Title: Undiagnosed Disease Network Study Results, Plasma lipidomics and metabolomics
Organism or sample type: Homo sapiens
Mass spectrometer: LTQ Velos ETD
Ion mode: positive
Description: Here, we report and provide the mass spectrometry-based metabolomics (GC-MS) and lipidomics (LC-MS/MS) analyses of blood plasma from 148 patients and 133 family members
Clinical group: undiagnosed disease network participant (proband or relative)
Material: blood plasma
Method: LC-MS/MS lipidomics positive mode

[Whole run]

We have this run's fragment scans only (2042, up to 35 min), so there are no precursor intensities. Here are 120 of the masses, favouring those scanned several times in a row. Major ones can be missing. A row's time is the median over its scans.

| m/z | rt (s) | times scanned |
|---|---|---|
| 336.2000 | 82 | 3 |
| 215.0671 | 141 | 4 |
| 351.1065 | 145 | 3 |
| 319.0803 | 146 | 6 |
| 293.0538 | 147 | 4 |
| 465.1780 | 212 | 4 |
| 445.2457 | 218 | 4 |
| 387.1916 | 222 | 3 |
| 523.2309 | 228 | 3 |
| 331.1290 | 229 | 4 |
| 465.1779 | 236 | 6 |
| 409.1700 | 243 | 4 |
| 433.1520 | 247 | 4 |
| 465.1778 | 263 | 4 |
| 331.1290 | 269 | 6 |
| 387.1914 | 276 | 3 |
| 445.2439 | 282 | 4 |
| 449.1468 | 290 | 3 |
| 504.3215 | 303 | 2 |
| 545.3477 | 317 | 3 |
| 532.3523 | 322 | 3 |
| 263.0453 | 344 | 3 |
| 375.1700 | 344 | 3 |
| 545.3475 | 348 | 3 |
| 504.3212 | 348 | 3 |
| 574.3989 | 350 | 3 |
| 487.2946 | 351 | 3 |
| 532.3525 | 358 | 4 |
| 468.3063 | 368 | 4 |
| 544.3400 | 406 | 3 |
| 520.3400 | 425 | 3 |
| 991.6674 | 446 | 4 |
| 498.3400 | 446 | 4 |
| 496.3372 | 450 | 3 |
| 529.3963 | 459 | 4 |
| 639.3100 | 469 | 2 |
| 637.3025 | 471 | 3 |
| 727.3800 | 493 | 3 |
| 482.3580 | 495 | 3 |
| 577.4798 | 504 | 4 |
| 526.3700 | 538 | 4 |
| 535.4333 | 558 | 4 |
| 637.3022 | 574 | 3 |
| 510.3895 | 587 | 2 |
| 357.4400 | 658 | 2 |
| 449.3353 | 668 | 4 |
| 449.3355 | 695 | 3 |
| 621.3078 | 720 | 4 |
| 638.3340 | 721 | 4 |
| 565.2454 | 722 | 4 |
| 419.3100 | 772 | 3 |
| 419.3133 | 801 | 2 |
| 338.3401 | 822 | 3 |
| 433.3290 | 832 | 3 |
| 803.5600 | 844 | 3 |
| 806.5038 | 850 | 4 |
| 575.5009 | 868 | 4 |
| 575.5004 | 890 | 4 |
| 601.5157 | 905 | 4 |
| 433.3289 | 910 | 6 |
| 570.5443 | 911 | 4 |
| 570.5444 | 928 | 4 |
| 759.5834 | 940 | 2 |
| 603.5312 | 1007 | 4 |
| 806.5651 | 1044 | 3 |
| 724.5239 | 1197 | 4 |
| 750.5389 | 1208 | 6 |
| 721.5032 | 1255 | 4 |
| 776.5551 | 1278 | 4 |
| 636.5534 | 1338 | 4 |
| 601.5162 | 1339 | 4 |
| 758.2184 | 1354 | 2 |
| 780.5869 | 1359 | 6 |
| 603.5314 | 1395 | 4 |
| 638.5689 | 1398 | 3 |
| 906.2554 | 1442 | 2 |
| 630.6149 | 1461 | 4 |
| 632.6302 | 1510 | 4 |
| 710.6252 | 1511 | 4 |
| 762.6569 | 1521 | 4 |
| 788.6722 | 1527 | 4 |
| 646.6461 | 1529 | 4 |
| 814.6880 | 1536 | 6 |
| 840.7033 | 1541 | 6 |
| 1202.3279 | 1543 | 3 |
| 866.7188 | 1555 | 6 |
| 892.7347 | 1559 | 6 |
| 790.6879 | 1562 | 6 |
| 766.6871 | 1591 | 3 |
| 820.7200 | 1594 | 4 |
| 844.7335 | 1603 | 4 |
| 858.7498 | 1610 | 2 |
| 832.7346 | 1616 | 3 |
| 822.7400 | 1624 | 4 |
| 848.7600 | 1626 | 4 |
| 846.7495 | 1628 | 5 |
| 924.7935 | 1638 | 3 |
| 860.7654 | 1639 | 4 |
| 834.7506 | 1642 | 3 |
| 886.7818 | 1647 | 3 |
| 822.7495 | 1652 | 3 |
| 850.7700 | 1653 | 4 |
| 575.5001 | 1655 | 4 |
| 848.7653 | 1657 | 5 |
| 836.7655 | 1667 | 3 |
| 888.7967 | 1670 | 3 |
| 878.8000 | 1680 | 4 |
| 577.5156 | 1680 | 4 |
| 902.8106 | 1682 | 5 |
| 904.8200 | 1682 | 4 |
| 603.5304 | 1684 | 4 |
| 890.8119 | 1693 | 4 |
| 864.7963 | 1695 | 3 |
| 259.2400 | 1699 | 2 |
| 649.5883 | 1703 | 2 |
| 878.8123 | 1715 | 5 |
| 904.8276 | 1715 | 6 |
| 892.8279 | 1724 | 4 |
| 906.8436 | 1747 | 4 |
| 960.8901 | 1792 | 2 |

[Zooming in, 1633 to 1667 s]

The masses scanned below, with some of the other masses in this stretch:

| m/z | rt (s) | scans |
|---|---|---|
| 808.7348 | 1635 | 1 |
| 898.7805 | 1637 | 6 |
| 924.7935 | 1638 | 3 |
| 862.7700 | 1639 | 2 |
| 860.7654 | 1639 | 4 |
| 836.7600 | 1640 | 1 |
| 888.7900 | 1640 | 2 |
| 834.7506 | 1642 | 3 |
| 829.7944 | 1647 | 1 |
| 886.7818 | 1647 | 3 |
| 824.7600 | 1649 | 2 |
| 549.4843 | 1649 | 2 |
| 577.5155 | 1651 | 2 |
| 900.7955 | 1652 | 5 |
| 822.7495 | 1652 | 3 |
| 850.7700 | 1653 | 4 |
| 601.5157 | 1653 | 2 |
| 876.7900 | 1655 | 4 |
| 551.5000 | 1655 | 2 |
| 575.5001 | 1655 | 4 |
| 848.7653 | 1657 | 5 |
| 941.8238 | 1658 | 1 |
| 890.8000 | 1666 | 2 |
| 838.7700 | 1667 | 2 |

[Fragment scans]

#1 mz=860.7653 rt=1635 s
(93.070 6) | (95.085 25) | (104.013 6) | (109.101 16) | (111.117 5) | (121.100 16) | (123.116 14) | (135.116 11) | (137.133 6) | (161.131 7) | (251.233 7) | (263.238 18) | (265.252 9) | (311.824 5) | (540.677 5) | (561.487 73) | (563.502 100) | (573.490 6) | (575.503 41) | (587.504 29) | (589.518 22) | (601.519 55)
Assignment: Lipid: TG 51:3 (C54H98O6, [M+NH4]+).
Assigned peaks: 93.070 C7H9+; 95.085 C7H11+; 109.101 C8H13+; 111.117 C8H15+; 121.100 C9H13+; 123.116 C9H15+; 135.116 C10H15+; 137.133 C10H17+; 265.252 C18H33O+; 561.487 C36H65O4+; 563.502 C36H67O4+; 575.503 C37H67O4+; 587.504 C38H67O4+; 589.518 C38H69O4+; 601.519 C39H69O4+

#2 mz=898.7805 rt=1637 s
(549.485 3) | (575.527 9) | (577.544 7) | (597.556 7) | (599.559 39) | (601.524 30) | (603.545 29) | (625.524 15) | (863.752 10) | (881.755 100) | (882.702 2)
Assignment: Composition C57H104NO6+; not identified further.
Assigned peaks: 599.559 C37H75O5+; 881.755 C57H101O6+ loss of NH3

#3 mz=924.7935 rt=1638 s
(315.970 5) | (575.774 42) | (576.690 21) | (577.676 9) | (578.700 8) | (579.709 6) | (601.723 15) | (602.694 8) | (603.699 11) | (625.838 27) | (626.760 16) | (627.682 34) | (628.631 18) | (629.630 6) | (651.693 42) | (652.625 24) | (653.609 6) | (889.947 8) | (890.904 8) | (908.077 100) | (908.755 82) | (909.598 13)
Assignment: Best ion formula, uncertain: C59H106NO6+. A better scan would help confirm this. Much of the strong signal is not assigned to this ion.

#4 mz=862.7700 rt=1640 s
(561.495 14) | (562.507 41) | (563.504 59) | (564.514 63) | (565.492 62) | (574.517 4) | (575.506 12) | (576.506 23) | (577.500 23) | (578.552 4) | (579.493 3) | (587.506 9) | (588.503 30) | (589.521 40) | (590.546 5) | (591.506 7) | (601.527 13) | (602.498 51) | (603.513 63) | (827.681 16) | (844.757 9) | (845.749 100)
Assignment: Best ion formula, uncertain: C54H102NO6+. What was isolated is the M+2 isotope of that ion.

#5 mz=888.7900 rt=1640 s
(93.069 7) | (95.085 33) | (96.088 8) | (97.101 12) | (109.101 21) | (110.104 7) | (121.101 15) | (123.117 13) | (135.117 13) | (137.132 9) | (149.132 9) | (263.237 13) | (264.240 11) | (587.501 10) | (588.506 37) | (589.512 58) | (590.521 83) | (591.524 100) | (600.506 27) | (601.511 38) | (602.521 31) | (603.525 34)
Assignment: Best ion formula, uncertain: C56H104NO6+. What was isolated is the M+2 isotope of that ion.

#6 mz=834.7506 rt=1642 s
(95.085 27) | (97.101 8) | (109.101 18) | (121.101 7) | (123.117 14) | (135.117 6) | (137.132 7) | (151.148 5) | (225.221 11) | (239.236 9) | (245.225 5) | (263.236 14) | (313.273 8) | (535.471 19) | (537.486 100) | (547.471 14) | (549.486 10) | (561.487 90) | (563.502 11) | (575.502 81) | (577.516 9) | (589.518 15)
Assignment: Level 3: TG 49:2 | C52H96O6 | [M+NH4]+.
Assigned peaks: 95.085 C7H11+; 97.101 C7H13+; 109.101 C8H13+; 121.101 C9H13+; 123.117 C9H15+; 135.117 C10H15+; 137.132 C10H17+; 151.148 C11H19+; 225.221 C15H29O+; 239.236 C16H31O+; 245.225 C18H29+; 263.236 C18H31O+; 313.273 C19H37O3+; 535.471 C34H63O4+; 537.486 C34H65O4+; 547.471 C35H63O4+; 549.486 C35H65O4+; 561.487 C36H65O4+; 563.502 C36H67O4+; 575.502 C37H67O4+; 577.516 C37H69O4+; 589.518 C38H69O4+

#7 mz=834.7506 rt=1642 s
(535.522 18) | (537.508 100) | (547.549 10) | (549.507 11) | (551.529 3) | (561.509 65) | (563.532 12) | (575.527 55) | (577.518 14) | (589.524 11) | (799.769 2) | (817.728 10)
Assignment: Best ion formula, uncertain: C52H100NO6+.
Assigned peaks: 561.509 C33H69O6+; 575.527 C37H69NO3+•; 577.518 C37H69O4+; 817.728 C52H97O6+ loss of NH3

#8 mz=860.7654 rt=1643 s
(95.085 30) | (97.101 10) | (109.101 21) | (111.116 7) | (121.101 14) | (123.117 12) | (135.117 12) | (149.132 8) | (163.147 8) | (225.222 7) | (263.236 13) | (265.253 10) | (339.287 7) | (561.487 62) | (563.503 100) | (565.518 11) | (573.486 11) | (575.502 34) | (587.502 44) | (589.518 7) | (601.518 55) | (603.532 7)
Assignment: Lipid: TG 51:3 (C54H98O6, [M+NH4]+).
Assigned peaks: 95.085 C7H11+; 97.101 C7H13+; 109.101 C8H13+; 111.116 C8H15+; 121.101 C9H13+; 123.117 C9H15+; 135.117 C10H15+; 149.132 C11H17+; 163.147 C12H19+; 225.222 C15H29O+; 263.236 C18H31O+; 265.253 C18H33O+; 561.487 C36H65O4+; 563.503 C36H67O4+; 565.518 C36H69O4+; 573.486 C37H65O4+; 575.502 C37H67O4+; 587.502 C38H67O4+; 589.518 C38H69O4+; 601.518 C39H69O4+; 603.532 C39H71O4+

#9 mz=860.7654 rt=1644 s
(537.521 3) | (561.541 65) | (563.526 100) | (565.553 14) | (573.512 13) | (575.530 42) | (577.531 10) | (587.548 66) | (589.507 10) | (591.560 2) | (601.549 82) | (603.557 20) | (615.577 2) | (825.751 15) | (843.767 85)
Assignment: Best ion formula, uncertain: C54H102NO6+.
Assigned peaks: 565.553 C37H73O3+; 573.512 C37H67NO3+•; 603.557 C39H73NO3+•; 825.751 C54H99NO4+•; 843.767 C54H101NO5+•

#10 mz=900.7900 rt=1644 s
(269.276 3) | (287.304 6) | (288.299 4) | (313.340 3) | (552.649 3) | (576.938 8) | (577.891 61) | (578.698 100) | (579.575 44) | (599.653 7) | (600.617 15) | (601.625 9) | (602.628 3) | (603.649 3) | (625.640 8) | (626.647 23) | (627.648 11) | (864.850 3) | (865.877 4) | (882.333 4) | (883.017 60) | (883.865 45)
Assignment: Best ion formula, uncertain: C57H104NO6+. What was isolated is the M+2 isotope of that ion.

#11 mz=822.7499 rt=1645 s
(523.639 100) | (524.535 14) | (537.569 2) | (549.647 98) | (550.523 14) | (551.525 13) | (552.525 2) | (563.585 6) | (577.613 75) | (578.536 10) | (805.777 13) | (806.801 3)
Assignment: Best ion formula, uncertain: C51H100NO6+.

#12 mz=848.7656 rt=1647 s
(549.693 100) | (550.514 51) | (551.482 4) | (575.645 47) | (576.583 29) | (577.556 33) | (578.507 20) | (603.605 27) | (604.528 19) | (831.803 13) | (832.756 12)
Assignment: Best ion formula, uncertain: C53H102NO6+.

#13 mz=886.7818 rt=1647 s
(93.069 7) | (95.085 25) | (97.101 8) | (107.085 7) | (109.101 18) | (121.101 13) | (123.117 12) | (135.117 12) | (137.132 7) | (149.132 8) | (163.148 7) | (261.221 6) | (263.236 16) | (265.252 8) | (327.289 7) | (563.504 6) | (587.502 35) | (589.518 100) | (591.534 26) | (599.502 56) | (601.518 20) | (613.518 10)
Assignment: Lipid: TG 53:4 (C56H100O6, [M+NH4]+).
Assigned peaks: 93.069 C7H9+; 95.085 C7H11+; 97.101 C7H13+; 107.085 C8H11+; 109.101 C8H13+; 121.101 C9H13+; 123.117 C9H15+; 135.117 C10H15+; 137.132 C10H17+; 149.132 C11H17+; 163.148 C12H19+; 261.221 C18H29O+; 263.236 C18H31O+; 265.252 C18H33O+; 327.289 C20H39O3+; 563.504 C36H67O4+; 587.502 C38H67O4+; 589.518 C38H69O4+; 591.534 C38H71O4+; 599.502 C39H67O4+; 601.518 C39H69O4+; 613.518 C40H69O4+

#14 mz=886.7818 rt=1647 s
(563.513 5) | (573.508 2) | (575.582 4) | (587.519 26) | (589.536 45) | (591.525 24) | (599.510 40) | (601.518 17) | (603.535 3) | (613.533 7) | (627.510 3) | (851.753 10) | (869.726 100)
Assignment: Composition C56H104NO6+; not identified further.

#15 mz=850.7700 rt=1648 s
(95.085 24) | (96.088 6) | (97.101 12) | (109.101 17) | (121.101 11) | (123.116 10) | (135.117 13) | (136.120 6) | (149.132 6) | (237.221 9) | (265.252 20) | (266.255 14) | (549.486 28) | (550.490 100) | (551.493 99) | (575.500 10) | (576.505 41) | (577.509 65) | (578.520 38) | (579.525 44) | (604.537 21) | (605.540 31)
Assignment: Best ion formula, uncertain: C53H102NO6+. What was isolated is the M+2 isotope of that ion.

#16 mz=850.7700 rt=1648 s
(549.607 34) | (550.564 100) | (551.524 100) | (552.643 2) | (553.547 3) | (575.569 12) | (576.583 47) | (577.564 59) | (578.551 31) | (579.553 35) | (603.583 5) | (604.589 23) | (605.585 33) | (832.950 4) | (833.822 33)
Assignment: Best ion formula, uncertain: C53H102NO6+. What was isolated is the M+2 isotope of that ion.

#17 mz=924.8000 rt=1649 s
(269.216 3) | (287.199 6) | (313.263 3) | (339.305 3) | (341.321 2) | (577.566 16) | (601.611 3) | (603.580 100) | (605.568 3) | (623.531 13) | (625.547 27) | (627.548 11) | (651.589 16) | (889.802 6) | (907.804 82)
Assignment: Composition C59H106NO6+; not identified further. A better scan would help confirm this.

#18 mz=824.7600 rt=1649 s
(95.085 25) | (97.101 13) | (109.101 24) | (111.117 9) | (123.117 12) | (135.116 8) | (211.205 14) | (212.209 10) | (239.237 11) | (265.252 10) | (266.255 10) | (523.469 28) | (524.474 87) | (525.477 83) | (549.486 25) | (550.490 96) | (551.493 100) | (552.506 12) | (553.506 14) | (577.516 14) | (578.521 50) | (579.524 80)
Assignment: Small ions: 135.116 C10H15+, 123.117 C9H15+, 111.117 C8H15+, 109.101 C8H13+, 97.101 C7H13+, 95.085 C7H11+.

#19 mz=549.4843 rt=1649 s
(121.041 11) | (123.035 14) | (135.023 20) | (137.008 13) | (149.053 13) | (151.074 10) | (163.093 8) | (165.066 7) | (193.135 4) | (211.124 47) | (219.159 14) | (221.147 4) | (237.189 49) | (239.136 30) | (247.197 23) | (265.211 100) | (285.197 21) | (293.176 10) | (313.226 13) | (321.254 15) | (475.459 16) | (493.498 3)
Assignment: Composition C35H65O4+; not identified further. A better scan would help confirm this.

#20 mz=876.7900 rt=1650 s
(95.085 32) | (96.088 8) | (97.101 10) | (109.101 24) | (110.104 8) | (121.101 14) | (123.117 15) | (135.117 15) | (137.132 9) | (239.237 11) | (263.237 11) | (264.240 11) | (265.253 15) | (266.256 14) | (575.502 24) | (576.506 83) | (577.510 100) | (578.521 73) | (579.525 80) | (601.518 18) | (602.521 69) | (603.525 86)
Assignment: Best ion formula, uncertain: C55H104NO6+. What was isolated is the M+2 isotope of that ion.

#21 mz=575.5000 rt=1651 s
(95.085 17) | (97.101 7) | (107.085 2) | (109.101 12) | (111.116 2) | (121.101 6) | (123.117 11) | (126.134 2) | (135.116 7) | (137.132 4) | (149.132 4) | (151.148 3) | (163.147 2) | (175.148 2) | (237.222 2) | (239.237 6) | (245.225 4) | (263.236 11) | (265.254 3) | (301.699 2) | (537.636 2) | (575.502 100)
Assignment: Likely formula C37H68O5 ([M+H-H2O]+, ion C37H67O4+). Likely class: Glycerolipids.
Assigned peaks: 95.085 C7H11+; 97.101 C7H13+; 107.085 C8H11+; 109.101 C8H13+; 111.116 C8H15+; 121.101 C9H13+; 123.117 C9H15+; 135.116 C10H15+; 137.132 C10H17+; 149.132 C11H17+; 151.148 C11H19+; 163.147 C12H19+; 175.148 C13H19+; 239.237 C16H31O+; 245.225 C18H29+; 263.236 C18H31O+; 575.502 precursor

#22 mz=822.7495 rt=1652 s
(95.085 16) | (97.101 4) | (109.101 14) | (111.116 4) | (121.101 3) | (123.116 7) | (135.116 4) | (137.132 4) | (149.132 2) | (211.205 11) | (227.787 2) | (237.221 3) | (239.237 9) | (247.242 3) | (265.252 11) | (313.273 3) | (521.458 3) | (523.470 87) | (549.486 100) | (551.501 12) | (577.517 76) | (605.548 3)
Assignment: [M+NH4]+ of TG 48:1, C51H96O6 (rule-based lipid annotation).
Assigned peaks: 95.085 C7H11+; 97.101 C7H13+; 109.101 C8H13+; 111.116 C8H15+; 123.116 C9H15+; 135.116 C10H15+; 211.205 C14H27O+; 239.237 C16H31O+; 265.252 C18H33O+; 523.470 C33H63O4+; 549.486 C35H65O4+; 551.501 C35H67O4+; 577.517 C37H69O4+

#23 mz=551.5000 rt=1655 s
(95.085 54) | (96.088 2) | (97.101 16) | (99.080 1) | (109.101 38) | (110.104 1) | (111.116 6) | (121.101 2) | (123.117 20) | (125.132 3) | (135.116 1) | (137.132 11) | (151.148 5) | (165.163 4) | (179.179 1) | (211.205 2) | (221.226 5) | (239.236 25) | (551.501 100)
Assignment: Composition C35H67O4+; not identified further. Likely class: Glycerolipids.
Assigned peaks: 95.085 C7H11+; 97.101 C7H13+; 109.101 C8H13+; 111.116 C8H15+; 123.117 C9H15+; 125.132 C9H17+; 137.132 C10H17+; 151.148 C11H19+; 165.163 C12H21+; 221.226 C16H29+; 239.236 C16H31O+; 551.501 precursor

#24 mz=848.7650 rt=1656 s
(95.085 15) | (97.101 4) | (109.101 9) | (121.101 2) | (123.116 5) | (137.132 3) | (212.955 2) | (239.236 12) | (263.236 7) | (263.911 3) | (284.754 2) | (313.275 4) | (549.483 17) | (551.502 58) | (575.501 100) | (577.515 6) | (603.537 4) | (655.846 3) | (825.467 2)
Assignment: Level 3: TG 50:2 | C53H98O6 | [M+NH4]+.
Assigned peaks: 95.085 C7H11+; 109.101 C8H13+; 123.116 C9H15+; 239.236 C16H31O+; 263.236 C18H31O+; 551.502 C35H67O4+; 575.501 C37H67O4+

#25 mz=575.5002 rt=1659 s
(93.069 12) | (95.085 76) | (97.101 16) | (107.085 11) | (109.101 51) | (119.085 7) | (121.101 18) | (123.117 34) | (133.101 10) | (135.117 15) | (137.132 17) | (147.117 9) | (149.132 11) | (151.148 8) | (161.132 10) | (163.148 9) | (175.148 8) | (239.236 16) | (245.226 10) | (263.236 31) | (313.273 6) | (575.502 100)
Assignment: Composition C37H67O4+; not identified further. Likely class: Glycerolipids.
Assigned peaks: 93.069 C7H9+; 95.085 C7H11+; 97.101 C7H13+; 107.085 C8H11+; 109.101 C8H13+; 119.085 C9H11+; 121.101 C9H13+; 123.117 C9H15+; 133.101 C10H13+; 135.117 C10H15+; 137.132 C10H17+; 147.117 C11H15+; 149.132 C11H17+; 151.148 C11H19+; 161.132 C12H17+; 163.148 C12H19+; 175.148 C13H19+; 239.236 C16H31O+; 245.226 C18H29+; 263.236 C18H31O+; 313.273 C19H37O3+; 575.502 precursor

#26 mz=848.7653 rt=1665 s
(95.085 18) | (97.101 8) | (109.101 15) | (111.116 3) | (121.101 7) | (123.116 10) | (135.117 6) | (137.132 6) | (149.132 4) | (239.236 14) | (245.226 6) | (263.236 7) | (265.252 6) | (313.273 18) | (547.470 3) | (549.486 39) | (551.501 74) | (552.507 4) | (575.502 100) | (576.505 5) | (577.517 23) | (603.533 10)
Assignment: Lipid: TG 50:2 (C53H98O6, [M+NH4]+).
Assigned peaks: 95.085 C7H11+; 97.101 C7H13+; 109.101 C8H13+; 121.101 C9H13+; 123.116 C9H15+; 135.117 C10H15+; 137.132 C10H17+; 239.236 C16H31O+; 245.226 C18H29+; 263.236 C18H31O+; 265.252 C18H33O+; 313.273 C19H37O3+; 549.486 C35H65O4+; 551.501 C35H67O4+; 575.502 C37H67O4+; 577.517 C37H69O4+; 603.533 C39H71O4+

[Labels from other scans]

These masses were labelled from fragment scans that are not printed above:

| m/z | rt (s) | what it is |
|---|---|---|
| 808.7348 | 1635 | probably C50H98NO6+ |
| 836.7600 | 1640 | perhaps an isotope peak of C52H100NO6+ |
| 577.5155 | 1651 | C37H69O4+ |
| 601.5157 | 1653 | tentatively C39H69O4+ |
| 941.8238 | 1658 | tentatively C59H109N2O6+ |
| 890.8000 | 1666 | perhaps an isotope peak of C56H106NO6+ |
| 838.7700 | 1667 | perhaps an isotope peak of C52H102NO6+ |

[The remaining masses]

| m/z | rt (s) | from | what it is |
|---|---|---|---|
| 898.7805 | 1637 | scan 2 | C57H104NO6+ |
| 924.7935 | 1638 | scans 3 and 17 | tentatively C59H106NO6+ (the spectrum may be mixed) |
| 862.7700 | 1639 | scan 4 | perhaps an isotope peak of C54H102NO6+ |
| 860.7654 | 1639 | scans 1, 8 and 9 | TG 51:3, C54H98O6 [M+NH4]+ |
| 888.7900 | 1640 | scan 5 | perhaps an isotope peak of C56H104NO6+ |
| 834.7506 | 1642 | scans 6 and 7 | TG 49:2, C52H96O6 [M+NH4]+ |
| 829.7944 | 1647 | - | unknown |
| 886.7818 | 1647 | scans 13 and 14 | TG 53:4, C56H100O6 [M+NH4]+ |
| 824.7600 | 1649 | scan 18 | unknown |
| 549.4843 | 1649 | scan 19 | probably C35H65O4+ |
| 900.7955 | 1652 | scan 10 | perhaps an isotope peak of C57H104NO6+ |
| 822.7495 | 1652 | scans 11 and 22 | TG 48:1, C51H96O6 [M+NH4]+ |
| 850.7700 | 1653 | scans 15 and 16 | perhaps an isotope peak of C53H102NO6+ |
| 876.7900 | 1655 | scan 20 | perhaps an isotope peak of C55H104NO6+ |
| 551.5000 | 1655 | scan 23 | C35H67O4+ |
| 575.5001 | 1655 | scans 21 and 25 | probably C37H68O5 [M+H-H2O]+ |
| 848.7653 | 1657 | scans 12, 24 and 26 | TG 50:2, C53H98O6 [M+NH4]+ |